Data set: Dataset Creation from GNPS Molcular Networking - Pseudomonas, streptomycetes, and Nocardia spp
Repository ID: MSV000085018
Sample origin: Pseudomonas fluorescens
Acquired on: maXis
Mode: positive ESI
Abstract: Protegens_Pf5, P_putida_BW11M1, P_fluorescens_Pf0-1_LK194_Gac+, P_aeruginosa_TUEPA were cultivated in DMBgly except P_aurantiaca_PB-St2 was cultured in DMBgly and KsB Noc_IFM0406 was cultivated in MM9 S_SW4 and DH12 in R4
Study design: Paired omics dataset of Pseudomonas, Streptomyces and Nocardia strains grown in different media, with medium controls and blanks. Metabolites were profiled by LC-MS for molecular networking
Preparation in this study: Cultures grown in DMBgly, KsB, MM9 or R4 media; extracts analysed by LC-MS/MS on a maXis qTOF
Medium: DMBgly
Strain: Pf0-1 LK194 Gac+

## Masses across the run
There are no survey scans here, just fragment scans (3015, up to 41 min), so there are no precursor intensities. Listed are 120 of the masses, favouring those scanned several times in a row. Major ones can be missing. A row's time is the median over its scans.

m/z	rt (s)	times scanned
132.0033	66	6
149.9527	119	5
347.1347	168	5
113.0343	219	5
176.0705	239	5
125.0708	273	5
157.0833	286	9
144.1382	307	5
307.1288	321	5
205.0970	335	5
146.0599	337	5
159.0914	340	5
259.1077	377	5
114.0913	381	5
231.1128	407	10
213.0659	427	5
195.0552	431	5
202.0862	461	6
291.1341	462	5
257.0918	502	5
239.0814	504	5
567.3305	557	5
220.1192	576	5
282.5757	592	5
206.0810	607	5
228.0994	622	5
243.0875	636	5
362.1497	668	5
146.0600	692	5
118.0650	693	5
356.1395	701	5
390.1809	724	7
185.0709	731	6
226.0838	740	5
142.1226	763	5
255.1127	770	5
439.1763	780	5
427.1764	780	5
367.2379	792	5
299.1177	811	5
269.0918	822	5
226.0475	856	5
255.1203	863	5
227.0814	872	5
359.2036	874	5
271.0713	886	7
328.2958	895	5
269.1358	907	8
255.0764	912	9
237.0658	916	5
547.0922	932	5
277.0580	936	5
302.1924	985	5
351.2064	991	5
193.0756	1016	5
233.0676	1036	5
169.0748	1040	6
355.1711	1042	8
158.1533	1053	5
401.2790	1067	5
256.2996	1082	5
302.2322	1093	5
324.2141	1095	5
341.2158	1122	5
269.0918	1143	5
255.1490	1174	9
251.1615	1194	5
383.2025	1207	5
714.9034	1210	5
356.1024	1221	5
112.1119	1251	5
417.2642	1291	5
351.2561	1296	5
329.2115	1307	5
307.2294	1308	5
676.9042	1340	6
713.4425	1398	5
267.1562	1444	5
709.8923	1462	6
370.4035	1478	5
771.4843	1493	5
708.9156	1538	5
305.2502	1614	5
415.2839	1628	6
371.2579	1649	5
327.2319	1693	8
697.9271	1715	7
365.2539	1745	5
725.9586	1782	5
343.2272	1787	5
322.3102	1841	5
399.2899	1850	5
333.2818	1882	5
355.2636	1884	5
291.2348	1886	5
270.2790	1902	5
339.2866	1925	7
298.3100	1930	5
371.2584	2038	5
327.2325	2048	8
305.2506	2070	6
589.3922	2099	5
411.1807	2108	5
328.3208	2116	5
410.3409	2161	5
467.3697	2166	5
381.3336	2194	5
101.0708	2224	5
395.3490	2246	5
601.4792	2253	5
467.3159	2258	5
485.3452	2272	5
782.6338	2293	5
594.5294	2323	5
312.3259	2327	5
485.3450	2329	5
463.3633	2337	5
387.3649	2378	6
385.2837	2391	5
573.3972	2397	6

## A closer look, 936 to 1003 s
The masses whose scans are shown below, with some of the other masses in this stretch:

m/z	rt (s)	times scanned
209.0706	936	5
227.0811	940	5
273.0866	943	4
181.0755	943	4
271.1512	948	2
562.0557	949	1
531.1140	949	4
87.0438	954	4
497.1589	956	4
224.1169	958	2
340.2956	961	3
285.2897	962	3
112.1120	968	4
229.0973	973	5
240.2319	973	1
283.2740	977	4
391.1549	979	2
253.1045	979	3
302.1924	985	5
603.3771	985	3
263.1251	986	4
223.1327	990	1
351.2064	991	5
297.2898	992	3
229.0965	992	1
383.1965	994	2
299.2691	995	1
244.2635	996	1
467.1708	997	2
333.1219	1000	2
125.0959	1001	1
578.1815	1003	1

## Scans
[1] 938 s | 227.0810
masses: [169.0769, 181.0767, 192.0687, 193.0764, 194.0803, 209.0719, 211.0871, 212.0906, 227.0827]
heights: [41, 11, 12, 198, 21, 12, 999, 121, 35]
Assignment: Ion formula C13H11N2O2+; adduct and structure open.

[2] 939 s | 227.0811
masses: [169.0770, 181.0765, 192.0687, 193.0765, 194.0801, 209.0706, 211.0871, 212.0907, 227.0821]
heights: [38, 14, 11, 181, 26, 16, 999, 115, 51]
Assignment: Ion formula C13H11N2O2+; adduct and structure open.

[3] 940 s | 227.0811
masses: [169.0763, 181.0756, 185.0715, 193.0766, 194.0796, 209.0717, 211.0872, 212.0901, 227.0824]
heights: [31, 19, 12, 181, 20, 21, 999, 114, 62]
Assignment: Ion formula C13H11N2O2+; adduct and structure open.

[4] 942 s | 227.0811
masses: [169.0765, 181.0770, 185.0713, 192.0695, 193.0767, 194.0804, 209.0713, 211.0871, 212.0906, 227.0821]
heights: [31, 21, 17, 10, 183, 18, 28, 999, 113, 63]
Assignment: Ion formula C13H11N2O2+; adduct and structure open.

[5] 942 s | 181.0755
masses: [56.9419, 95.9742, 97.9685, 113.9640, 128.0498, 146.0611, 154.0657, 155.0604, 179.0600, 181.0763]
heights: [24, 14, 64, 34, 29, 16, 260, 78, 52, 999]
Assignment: Likely formula C12H8N2 ([M+H]+, ion C12H9N2+).
Peaks: 181.0763 C12H9N2+ (precursor); 155.0604 C10H7N2+ loss of C2H2; 154.0657 C11H8N+ loss of HCN; 128.0498 C9H6N+ loss of C3H3N
Chance of each structure for C12H8N2 [M+H]+: 1,10-Phenanthroline, c1cnc2c(c1)ccc1cccnc12 13%; 1,7-phenanthroline, c1cnc2c(c1)ccc1ncccc12 5%; not listed 82%

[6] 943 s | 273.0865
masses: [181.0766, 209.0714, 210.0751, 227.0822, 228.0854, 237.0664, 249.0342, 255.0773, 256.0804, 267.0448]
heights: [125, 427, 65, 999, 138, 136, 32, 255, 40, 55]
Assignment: Likely formula C14H12N2O4 ([M+H]+, ion C14H13N2O4+). Class: Harmala alkaloids.
Peaks: 255.0773 C14H11N2O3+ loss of H2O; 237.0664 C14H9N2O2+ loss of 2 H2O; 227.0822 C13H11N2O2+ loss of CH2O2; 209.0714 C13H9N2O+ loss of CH2O2 + H2O; 181.0766 C12H9N2+ loss of C2H4O4
Chance of each structure for C14H12N2O4 [M+H]+: dichotomine B, O=C(O)c1cc2c([nH]c3ccccc32)c(C(O)CO)n1 35%; not listed 65%

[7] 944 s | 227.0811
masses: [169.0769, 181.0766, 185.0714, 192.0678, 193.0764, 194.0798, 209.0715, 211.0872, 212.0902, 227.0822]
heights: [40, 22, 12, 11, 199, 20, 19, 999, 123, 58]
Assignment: Ion formula C13H11N2O2+; adduct and structure open.

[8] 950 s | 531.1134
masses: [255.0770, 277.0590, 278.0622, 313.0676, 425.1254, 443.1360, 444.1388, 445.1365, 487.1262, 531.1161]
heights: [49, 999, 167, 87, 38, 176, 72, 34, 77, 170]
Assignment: Formula candidates: C23H25ClN2NaO9+, score 0.23.

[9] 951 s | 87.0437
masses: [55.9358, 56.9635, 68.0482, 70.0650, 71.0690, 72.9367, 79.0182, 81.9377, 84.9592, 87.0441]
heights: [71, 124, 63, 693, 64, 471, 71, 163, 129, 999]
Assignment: No confident match or formula.

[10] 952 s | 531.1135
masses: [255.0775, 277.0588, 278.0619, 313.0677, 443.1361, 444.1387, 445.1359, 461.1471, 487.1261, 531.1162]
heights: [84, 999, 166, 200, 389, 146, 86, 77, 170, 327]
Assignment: Neutral losses: CO2 to 487.1261. Formula candidates: C24H21F2N4O6S+, score 0.17.

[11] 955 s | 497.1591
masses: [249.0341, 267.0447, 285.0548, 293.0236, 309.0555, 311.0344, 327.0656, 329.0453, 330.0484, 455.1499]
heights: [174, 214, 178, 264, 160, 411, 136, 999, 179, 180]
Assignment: Neutral losses: C2H2O to 455.1499.

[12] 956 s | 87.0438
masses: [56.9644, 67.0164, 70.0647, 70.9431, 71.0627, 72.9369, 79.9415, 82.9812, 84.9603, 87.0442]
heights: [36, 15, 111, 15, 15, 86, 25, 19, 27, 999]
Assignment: No annotation.

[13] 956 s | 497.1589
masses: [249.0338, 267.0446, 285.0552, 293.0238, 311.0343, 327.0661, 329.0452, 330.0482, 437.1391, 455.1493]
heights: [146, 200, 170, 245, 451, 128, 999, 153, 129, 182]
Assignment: Neutral losses: C2H2O to 455.1493, C2H4O2 to 437.1391.

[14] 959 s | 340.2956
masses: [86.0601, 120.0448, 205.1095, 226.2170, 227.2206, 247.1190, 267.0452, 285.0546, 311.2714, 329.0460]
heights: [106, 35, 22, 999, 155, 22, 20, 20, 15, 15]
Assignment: Formula candidates: C19H38N3O2+, score 0.58. The first would be C19H37N3O2 as [M+H]+. Assuming C19H38N3O2+: peaks explained: 226.2170 C14H28NO+, 86.0601 C4H8NO+.

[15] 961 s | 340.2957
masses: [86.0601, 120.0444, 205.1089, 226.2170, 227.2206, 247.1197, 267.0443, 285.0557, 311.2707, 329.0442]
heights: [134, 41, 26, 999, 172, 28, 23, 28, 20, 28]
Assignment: By mass alone: 86.0601 C4H8NO+. Formula candidates: C19H38N3O2+, score 0.47.

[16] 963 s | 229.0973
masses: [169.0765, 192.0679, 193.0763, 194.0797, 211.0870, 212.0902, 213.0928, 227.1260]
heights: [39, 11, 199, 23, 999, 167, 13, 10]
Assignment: Tentatively 1-(9H-pyrido[3,4-b]indol-1-yl)ethane-1,2-diol, OCC(O)c1nccc2c1[nH]c1ccccc12 or a related isomer (C13H12N2O2, [M+H]+). Class: Harmala alkaloids.
Peaks: 211.0870 C13H11N2O+ loss of H2O; 193.0763 C13H9N2+ loss of 2 H2O
Chance of each structure for C13H12N2O2 [M+H]+: 1-(9H-pyrido[3,4-b]indol-1-yl)ethane-1,2-diol, OCC(O)c1nccc2c1[nH]c1ccccc12 38%; [1-(hydroxymethyl)-9H-pyrido[3,4-b]indol-3-yl]methanol, OCc1cc2c([nH]c3ccccc32)c(CO)n1 3%; not listed 59%

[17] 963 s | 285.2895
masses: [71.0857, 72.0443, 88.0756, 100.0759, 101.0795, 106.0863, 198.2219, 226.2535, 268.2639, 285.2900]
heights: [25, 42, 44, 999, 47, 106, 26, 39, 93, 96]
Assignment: Likely formula C17H36N2O ([M+H]+, ion C17H37N2O+). Class: Carboxylic acids and derivatives.
Peaks: 285.2900 C17H37N2O+ (precursor); 268.2639 C17H34NO+ loss of NH3; 100.0759 C5H10NO+; 88.0756 C4H10NO+; 72.0443 C3H6NO+
Chance of each structure for C17H36N2O [M+H]+: CCCCCCCCCCCCNCCCNC(C)=O (in silico) 21%; CCCCCCCCCCCNCCCCNC(C)=O 7%; not listed 72%

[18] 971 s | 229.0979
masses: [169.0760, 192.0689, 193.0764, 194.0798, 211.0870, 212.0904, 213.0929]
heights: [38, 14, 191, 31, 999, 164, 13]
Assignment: Tentatively 1-(9H-pyrido[3,4-b]indol-1-yl)ethane-1,2-diol, OCC(O)c1nccc2c1[nH]c1ccccc12 or a related isomer (C13H12N2O2, [M+H]+). Class: Harmala alkaloids.
Peaks: 211.0870 C13H11N2O+ loss of H2O; 193.0764 C13H9N2+ loss of 2 H2O
Chance of each structure for C13H12N2O2 [M+H]+: 1-(9H-pyrido[3,4-b]indol-1-yl)ethane-1,2-diol, OCC(O)c1nccc2c1[nH]c1ccccc12 38%; [1-(hydroxymethyl)-9H-pyrido[3,4-b]indol-3-yl]methanol, OCc1cc2c([nH]c3ccccc32)c(CO)n1 3%; not listed 59%

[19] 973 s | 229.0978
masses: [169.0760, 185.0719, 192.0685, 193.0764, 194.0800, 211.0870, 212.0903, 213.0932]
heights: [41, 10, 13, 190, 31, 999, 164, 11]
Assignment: Tentatively 1-(9H-pyrido[3,4-b]indol-1-yl)ethane-1,2-diol, OCC(O)c1nccc2c1[nH]c1ccccc12 or a related isomer (C13H12N2O2, [M+H]+). Class: Harmala alkaloids.
Peaks: 211.0870 C13H11N2O+ loss of H2O; 193.0764 C13H9N2+ loss of 2 H2O; 169.0760 C11H9N2+ loss of C2H4O2
Chance of each structure for C13H12N2O2 [M+H]+: 1-(9H-pyrido[3,4-b]indol-1-yl)ethane-1,2-diol, OCC(O)c1nccc2c1[nH]c1ccccc12 38%; [1-(hydroxymethyl)-9H-pyrido[3,4-b]indol-3-yl]methanol, OCc1cc2c([nH]c3ccccc32)c(CO)n1 3%; not listed 59%

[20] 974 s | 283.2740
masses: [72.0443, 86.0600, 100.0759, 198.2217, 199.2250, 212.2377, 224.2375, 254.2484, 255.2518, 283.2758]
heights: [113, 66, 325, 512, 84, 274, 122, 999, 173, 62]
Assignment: Ion formula probably C17H35N2O+.
Peaks: 283.2758 C17H35N2O+ (precursor); 254.2484 C16H32NO+ loss of CH3N; 224.2375 C15H30N+ loss of C2H5NO; 212.2377 C14H30N+ loss of C3H5NO; 198.2217 C13H28N+ loss of C4H7NO; 100.0759 C5H10NO+; 86.0600 C4H8NO+; 72.0443 C3H6NO+
Chance of each structure for C17H34N2O [M+H]+: 1-dodecyl-1,4-diazepan-2-one, CCCCCCCCCCCCN1CCCNCC1=O 17%; not listed 83%

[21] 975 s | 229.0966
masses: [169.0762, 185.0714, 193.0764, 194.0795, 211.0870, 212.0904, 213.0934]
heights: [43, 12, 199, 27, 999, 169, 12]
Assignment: Tentatively 1-(9H-pyrido[3,4-b]indol-1-yl)ethane-1,2-diol, OCC(O)c1nccc2c1[nH]c1ccccc12 or a related isomer (C13H12N2O2, [M+H]+). Class: Harmala alkaloids.
Peaks: 211.0870 C13H11N2O+ loss of H2O; 193.0764 C13H9N2+ loss of 2 H2O; 169.0762 C11H9N2+ loss of C2H4O2
Chance of each structure for C13H12N2O2 [M+H]+: 1-(9H-pyrido[3,4-b]indol-1-yl)ethane-1,2-diol, OCC(O)c1nccc2c1[nH]c1ccccc12 38%; [1-(hydroxymethyl)-9H-pyrido[3,4-b]indol-3-yl]methanol, OCc1cc2c([nH]c3ccccc32)c(CO)n1 3%; not listed 59%

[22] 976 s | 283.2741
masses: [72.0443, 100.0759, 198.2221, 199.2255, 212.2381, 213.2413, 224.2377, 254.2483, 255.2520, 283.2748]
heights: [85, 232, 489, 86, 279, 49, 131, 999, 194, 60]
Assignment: Ion formula probably C17H35N2O+.
Peaks: 283.2748 C17H35N2O+ (precursor); 254.2483 C16H32NO+ loss of CH3N; 224.2377 C15H30N+ loss of C2H5NO; 212.2381 C14H30N+ loss of C3H5NO; 198.2221 C13H28N+ loss of C4H7NO; 100.0759 C5H10NO+; 72.0443 C3H6NO+
Chance of each structure for C17H34N2O [M+H]+: 1-dodecyl-1,4-diazepan-2-one, CCCCCCCCCCCCN1CCCNCC1=O 17%; not listed 83%

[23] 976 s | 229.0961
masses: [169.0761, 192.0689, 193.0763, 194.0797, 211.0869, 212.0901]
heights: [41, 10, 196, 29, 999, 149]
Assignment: Tentatively 1-(9H-pyrido[3,4-b]indol-1-yl)ethane-1,2-diol, OCC(O)c1nccc2c1[nH]c1ccccc12 or a related isomer (C13H12N2O2, [M+H]+). Class: Harmala alkaloids.
Peaks: 211.0869 C13H11N2O+ loss of H2O; 193.0763 C13H9N2+ loss of 2 H2O; 169.0761 C11H9N2+ loss of C2H4O2
Chance of each structure for C13H12N2O2 [M+H]+: 1-(9H-pyrido[3,4-b]indol-1-yl)ethane-1,2-diol, OCC(O)c1nccc2c1[nH]c1ccccc12 38%; [1-(hydroxymethyl)-9H-pyrido[3,4-b]indol-3-yl]methanol, OCc1cc2c([nH]c3ccccc32)c(CO)n1 3%; not listed 59%

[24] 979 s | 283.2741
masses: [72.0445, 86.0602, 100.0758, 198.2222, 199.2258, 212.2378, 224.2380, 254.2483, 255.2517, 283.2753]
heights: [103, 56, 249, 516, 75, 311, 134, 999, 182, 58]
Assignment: Ion formula probably C17H35N2O+.
Peaks: 283.2753 C17H35N2O+ (precursor); 254.2483 C16H32NO+ loss of CH3N; 224.2380 C15H30N+ loss of C2H5NO; 212.2378 C14H30N+ loss of C3H5NO; 198.2222 C13H28N+ loss of C4H7NO; 100.0758 C5H10NO+; 86.0602 C4H8NO+; 72.0445 C3H6NO+
Chance of each structure for C17H34N2O [M+H]+: 1-dodecyl-1,4-diazepan-2-one, CCCCCCCCCCCCN1CCCNCC1=O 17%; not listed 83%

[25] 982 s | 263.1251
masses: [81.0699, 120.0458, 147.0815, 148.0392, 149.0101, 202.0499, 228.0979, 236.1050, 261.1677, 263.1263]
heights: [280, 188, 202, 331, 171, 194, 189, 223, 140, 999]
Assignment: Ion formula probably C13H20NaO4+. This spectrum alone may not be enough to confirm it. Some main peaks are unassigned, so the spectrum may be mixed.

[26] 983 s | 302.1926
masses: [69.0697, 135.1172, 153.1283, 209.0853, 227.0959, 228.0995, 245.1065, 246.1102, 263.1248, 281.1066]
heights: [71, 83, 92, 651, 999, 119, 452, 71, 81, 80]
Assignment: By mass alone: 135.1172 C10H15+, 69.0697 C5H9+.

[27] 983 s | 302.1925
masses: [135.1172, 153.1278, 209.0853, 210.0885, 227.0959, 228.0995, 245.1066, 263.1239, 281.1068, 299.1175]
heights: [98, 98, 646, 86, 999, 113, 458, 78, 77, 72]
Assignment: By mass alone: 135.1172 C10H15+.

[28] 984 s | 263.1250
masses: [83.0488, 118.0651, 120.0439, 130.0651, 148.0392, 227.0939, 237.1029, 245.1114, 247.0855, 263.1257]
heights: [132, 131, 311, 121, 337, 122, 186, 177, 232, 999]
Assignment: By mass alone: 130.0651 C9H8N+, 118.0651 C8H8N+. Often a marker: 130.0651 (indole methylene); isomers are possible.

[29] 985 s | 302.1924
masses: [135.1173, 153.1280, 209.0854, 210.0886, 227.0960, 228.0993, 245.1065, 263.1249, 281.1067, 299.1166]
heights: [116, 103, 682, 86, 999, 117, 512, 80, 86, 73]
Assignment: By mass alone: 135.1173 C10H15+.

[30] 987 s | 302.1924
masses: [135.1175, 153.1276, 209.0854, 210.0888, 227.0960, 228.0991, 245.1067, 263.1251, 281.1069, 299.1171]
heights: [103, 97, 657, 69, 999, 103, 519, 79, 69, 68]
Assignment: By mass alone: 135.1175 C10H15+.

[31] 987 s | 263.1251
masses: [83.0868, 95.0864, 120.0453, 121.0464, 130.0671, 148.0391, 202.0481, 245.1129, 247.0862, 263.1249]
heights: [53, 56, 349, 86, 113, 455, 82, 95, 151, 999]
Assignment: By mass alone: 95.0864 C7H11+.

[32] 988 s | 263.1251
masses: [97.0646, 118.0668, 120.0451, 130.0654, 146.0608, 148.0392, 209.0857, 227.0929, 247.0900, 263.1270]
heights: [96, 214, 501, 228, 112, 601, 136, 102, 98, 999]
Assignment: By mass alone: 130.0654 C9H8N+. Often a marker: 130.0654 (indole methylene); isomers are possible.

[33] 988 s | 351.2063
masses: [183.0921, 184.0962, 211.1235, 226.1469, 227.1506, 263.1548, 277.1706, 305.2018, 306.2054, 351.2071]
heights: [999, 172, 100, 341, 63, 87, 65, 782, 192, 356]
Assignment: Likely formula C22H26N2O2 ([M+H]+, ion C22H27N2O2+).
Peaks: 351.2071 C22H27N2O2+ (precursor); 305.2018 C21H25N2+ loss of CH2O2; 277.1706 C19H21N2+ loss of C3H6O2; 263.1548 C18H19N2+ loss of C4H8O2; 226.1469 C15H18N2+•; 211.1235 C14H15N2+; 183.0921 C12H11N2+

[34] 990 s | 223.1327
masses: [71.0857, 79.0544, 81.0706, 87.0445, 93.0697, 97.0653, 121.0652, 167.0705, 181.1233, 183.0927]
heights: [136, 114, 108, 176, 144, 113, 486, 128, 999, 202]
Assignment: Ion formula C13H19O3+; adduct and structure open.
Peaks: 181.1233 C11H17O2+ loss of C2H2O; 167.0705 C9H11O3+ loss of C4H8; 121.0652 C8H9O+; 97.0653 C6H9O+; 93.0697 C7H9+; 87.0445 C4H7O2+; 81.0706 C6H9+; 79.0544 C6H7+; 71.0857 C5H11+

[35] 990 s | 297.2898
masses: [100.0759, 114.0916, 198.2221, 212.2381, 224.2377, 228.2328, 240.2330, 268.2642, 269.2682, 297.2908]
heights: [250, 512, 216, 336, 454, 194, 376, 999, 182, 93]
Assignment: Likely formula C18H36N2O ([M+H]+, ion C18H37N2O+).
Peaks: 297.2908 C18H37N2O+ (precursor); 268.2642 C17H34NO+ loss of CH3N; 240.2330 C15H30NO+ loss of C3H7N; 228.2328 C14H30NO+ loss of C4H7N; 224.2377 C15H30N+ loss of C3H7NO; 212.2381 C14H30N+ loss of C4H7NO; 198.2221 C13H28N+ loss of C5H9NO; 114.0916 C6H12NO+; 100.0759 C5H10NO+

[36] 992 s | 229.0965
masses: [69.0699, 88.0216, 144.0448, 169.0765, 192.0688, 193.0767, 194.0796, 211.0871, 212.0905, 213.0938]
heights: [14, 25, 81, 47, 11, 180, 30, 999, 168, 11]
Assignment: Tentatively 1-(9H-pyrido[3,4-b]indol-1-yl)ethane-1,2-diol, OCC(O)c1nccc2c1[nH]c1ccccc12 or a related isomer (C13H12N2O2, [M+H]+). Class: Harmala alkaloids.
Peaks: 211.0871 C13H11N2O+ loss of H2O; 193.0767 C13H9N2+ loss of 2 H2O; 169.0765 C11H9N2+ loss of C2H4O2; 144.0448 C9H6NO+ loss of C4H7NO
Chance of each structure for C13H12N2O2 [M+H]+: 1-(9H-pyrido[3,4-b]indol-1-yl)ethane-1,2-diol, OCC(O)c1nccc2c1[nH]c1ccccc12 38%; [1-(hydroxymethyl)-9H-pyrido[3,4-b]indol-3-yl]methanol, OCc1cc2c([nH]c3ccccc32)c(CO)n1 3%; not listed 59%

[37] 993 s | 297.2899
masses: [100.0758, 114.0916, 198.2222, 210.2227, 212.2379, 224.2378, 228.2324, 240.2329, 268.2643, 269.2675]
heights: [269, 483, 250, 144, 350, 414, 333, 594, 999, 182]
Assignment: Likely formula C18H36N2O ([M+H]+, ion C18H37N2O+).
Peaks: 268.2643 C17H34NO+ loss of CH3N; 240.2329 C15H30NO+ loss of C3H7N; 228.2324 C14H30NO+ loss of C4H7N; 224.2378 C15H30N+ loss of C3H7NO; 212.2379 C14H30N+ loss of C4H7NO; 210.2227 C14H28N+ loss of C4H9NO; 198.2222 C13H28N+ loss of C5H9NO; 114.0916 C6H12NO+; 100.0758 C5H10NO+

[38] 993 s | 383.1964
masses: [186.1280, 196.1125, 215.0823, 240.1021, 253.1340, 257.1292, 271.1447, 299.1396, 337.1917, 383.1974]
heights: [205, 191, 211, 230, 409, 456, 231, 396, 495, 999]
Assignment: Likely formula C22H26N2O4 ([M+H]+, ion C22H27N2O4+).
Peaks: 383.1974 C22H27N2O4+ (precursor); 337.1917 C21H25N2O2+ loss of CH2O2; 299.1396 C17H19N2O3+ loss of C5H8O; 271.1447 C16H19N2O2+; 257.1292 C15H17N2O2+; 253.1340 C16H17N2O+; 240.1021 C15H14NO2+; 215.0823 C12H11N2O2+; 196.1125 C14H14N+; 186.1280 C13H16N+

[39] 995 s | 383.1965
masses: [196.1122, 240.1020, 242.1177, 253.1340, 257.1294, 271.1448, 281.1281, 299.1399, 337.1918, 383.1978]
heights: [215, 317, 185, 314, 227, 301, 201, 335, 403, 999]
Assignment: Likely formula C22H26N2O4 ([M+H]+, ion C22H27N2O4+).
Peaks: 383.1978 C22H27N2O4+ (precursor); 337.1918 C21H25N2O2+ loss of CH2O2; 299.1399 C17H19N2O3+ loss of C5H8O; 281.1281 C17H17N2O2+; 271.1448 C16H19N2O2+; 257.1294 C15H17N2O2+; 253.1340 C16H17N2O+; 242.1177 C15H16NO2+; 240.1020 C15H14NO2+; 196.1122 C14H14N+

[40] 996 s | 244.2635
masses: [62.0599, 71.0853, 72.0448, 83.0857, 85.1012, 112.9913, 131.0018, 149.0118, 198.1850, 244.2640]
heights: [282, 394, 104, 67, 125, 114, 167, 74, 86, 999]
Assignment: Ion formula C15H34NO+; adduct and structure open.

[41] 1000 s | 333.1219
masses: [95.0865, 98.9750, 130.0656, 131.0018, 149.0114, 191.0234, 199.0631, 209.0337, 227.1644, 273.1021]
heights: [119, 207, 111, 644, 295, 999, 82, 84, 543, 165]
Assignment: Neutral losses: C2H4O2 to 273.1021. By mass alone: 130.0656 C9H8N+, 95.0865 C7H11+.

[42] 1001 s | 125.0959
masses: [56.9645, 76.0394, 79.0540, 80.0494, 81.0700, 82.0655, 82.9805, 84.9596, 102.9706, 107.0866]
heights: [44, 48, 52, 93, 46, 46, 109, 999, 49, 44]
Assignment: Ion formula probably C8H13O+. Possibly formed in the source. Some main peaks are unassigned, so the spectrum may be mixed.

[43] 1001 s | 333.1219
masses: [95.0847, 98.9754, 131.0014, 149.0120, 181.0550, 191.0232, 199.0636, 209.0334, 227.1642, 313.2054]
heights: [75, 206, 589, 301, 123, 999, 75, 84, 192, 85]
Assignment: Unassigned.

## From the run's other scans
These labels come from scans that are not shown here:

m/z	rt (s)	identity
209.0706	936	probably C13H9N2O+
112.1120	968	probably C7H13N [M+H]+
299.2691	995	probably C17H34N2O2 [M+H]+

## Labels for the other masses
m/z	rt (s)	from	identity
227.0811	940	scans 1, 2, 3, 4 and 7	probably C13H11N2O2+
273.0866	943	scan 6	probably C14H12N2O4 [M+H]+
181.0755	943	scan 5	probably C12H8N2 [M+H]+
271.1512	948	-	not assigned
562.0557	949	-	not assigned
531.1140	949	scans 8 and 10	not assigned
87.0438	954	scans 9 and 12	not assigned
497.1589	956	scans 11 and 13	not assigned
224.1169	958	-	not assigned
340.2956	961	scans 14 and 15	not assigned
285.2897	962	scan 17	probably C17H36N2O [M+H]+
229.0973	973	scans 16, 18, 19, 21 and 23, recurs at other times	tentatively 1-(9H-pyrido[3,4-b]indol-1-yl)ethane-1,2-diol or an isomer, C13H12N2O2 [M+H]+ (perhaps background, or a peak's tail)
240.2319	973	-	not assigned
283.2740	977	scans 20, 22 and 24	tentatively C17H35N2O+
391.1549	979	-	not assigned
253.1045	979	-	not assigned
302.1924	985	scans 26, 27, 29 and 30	not assigned
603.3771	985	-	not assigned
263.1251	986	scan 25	tentatively C13H20NaO4+ (the spectrum may be mixed)
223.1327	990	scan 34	C13H19O3+
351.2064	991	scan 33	probably C22H26N2O2 [M+H]+
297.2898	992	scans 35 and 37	probably C18H36N2O [M+H]+
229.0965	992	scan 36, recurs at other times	tentatively 1-(9H-pyrido[3,4-b]indol-1-yl)ethane-1,2-diol or an isomer, C13H12N2O2 [M+H]+ (perhaps background, or a peak's tail)
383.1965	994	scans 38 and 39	probably C22H26N2O4 [M+H]+
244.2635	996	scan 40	probably C15H34NO+
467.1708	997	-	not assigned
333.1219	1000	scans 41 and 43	not assigned
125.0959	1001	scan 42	tentatively C8H13O+ (the spectrum may be mixed)
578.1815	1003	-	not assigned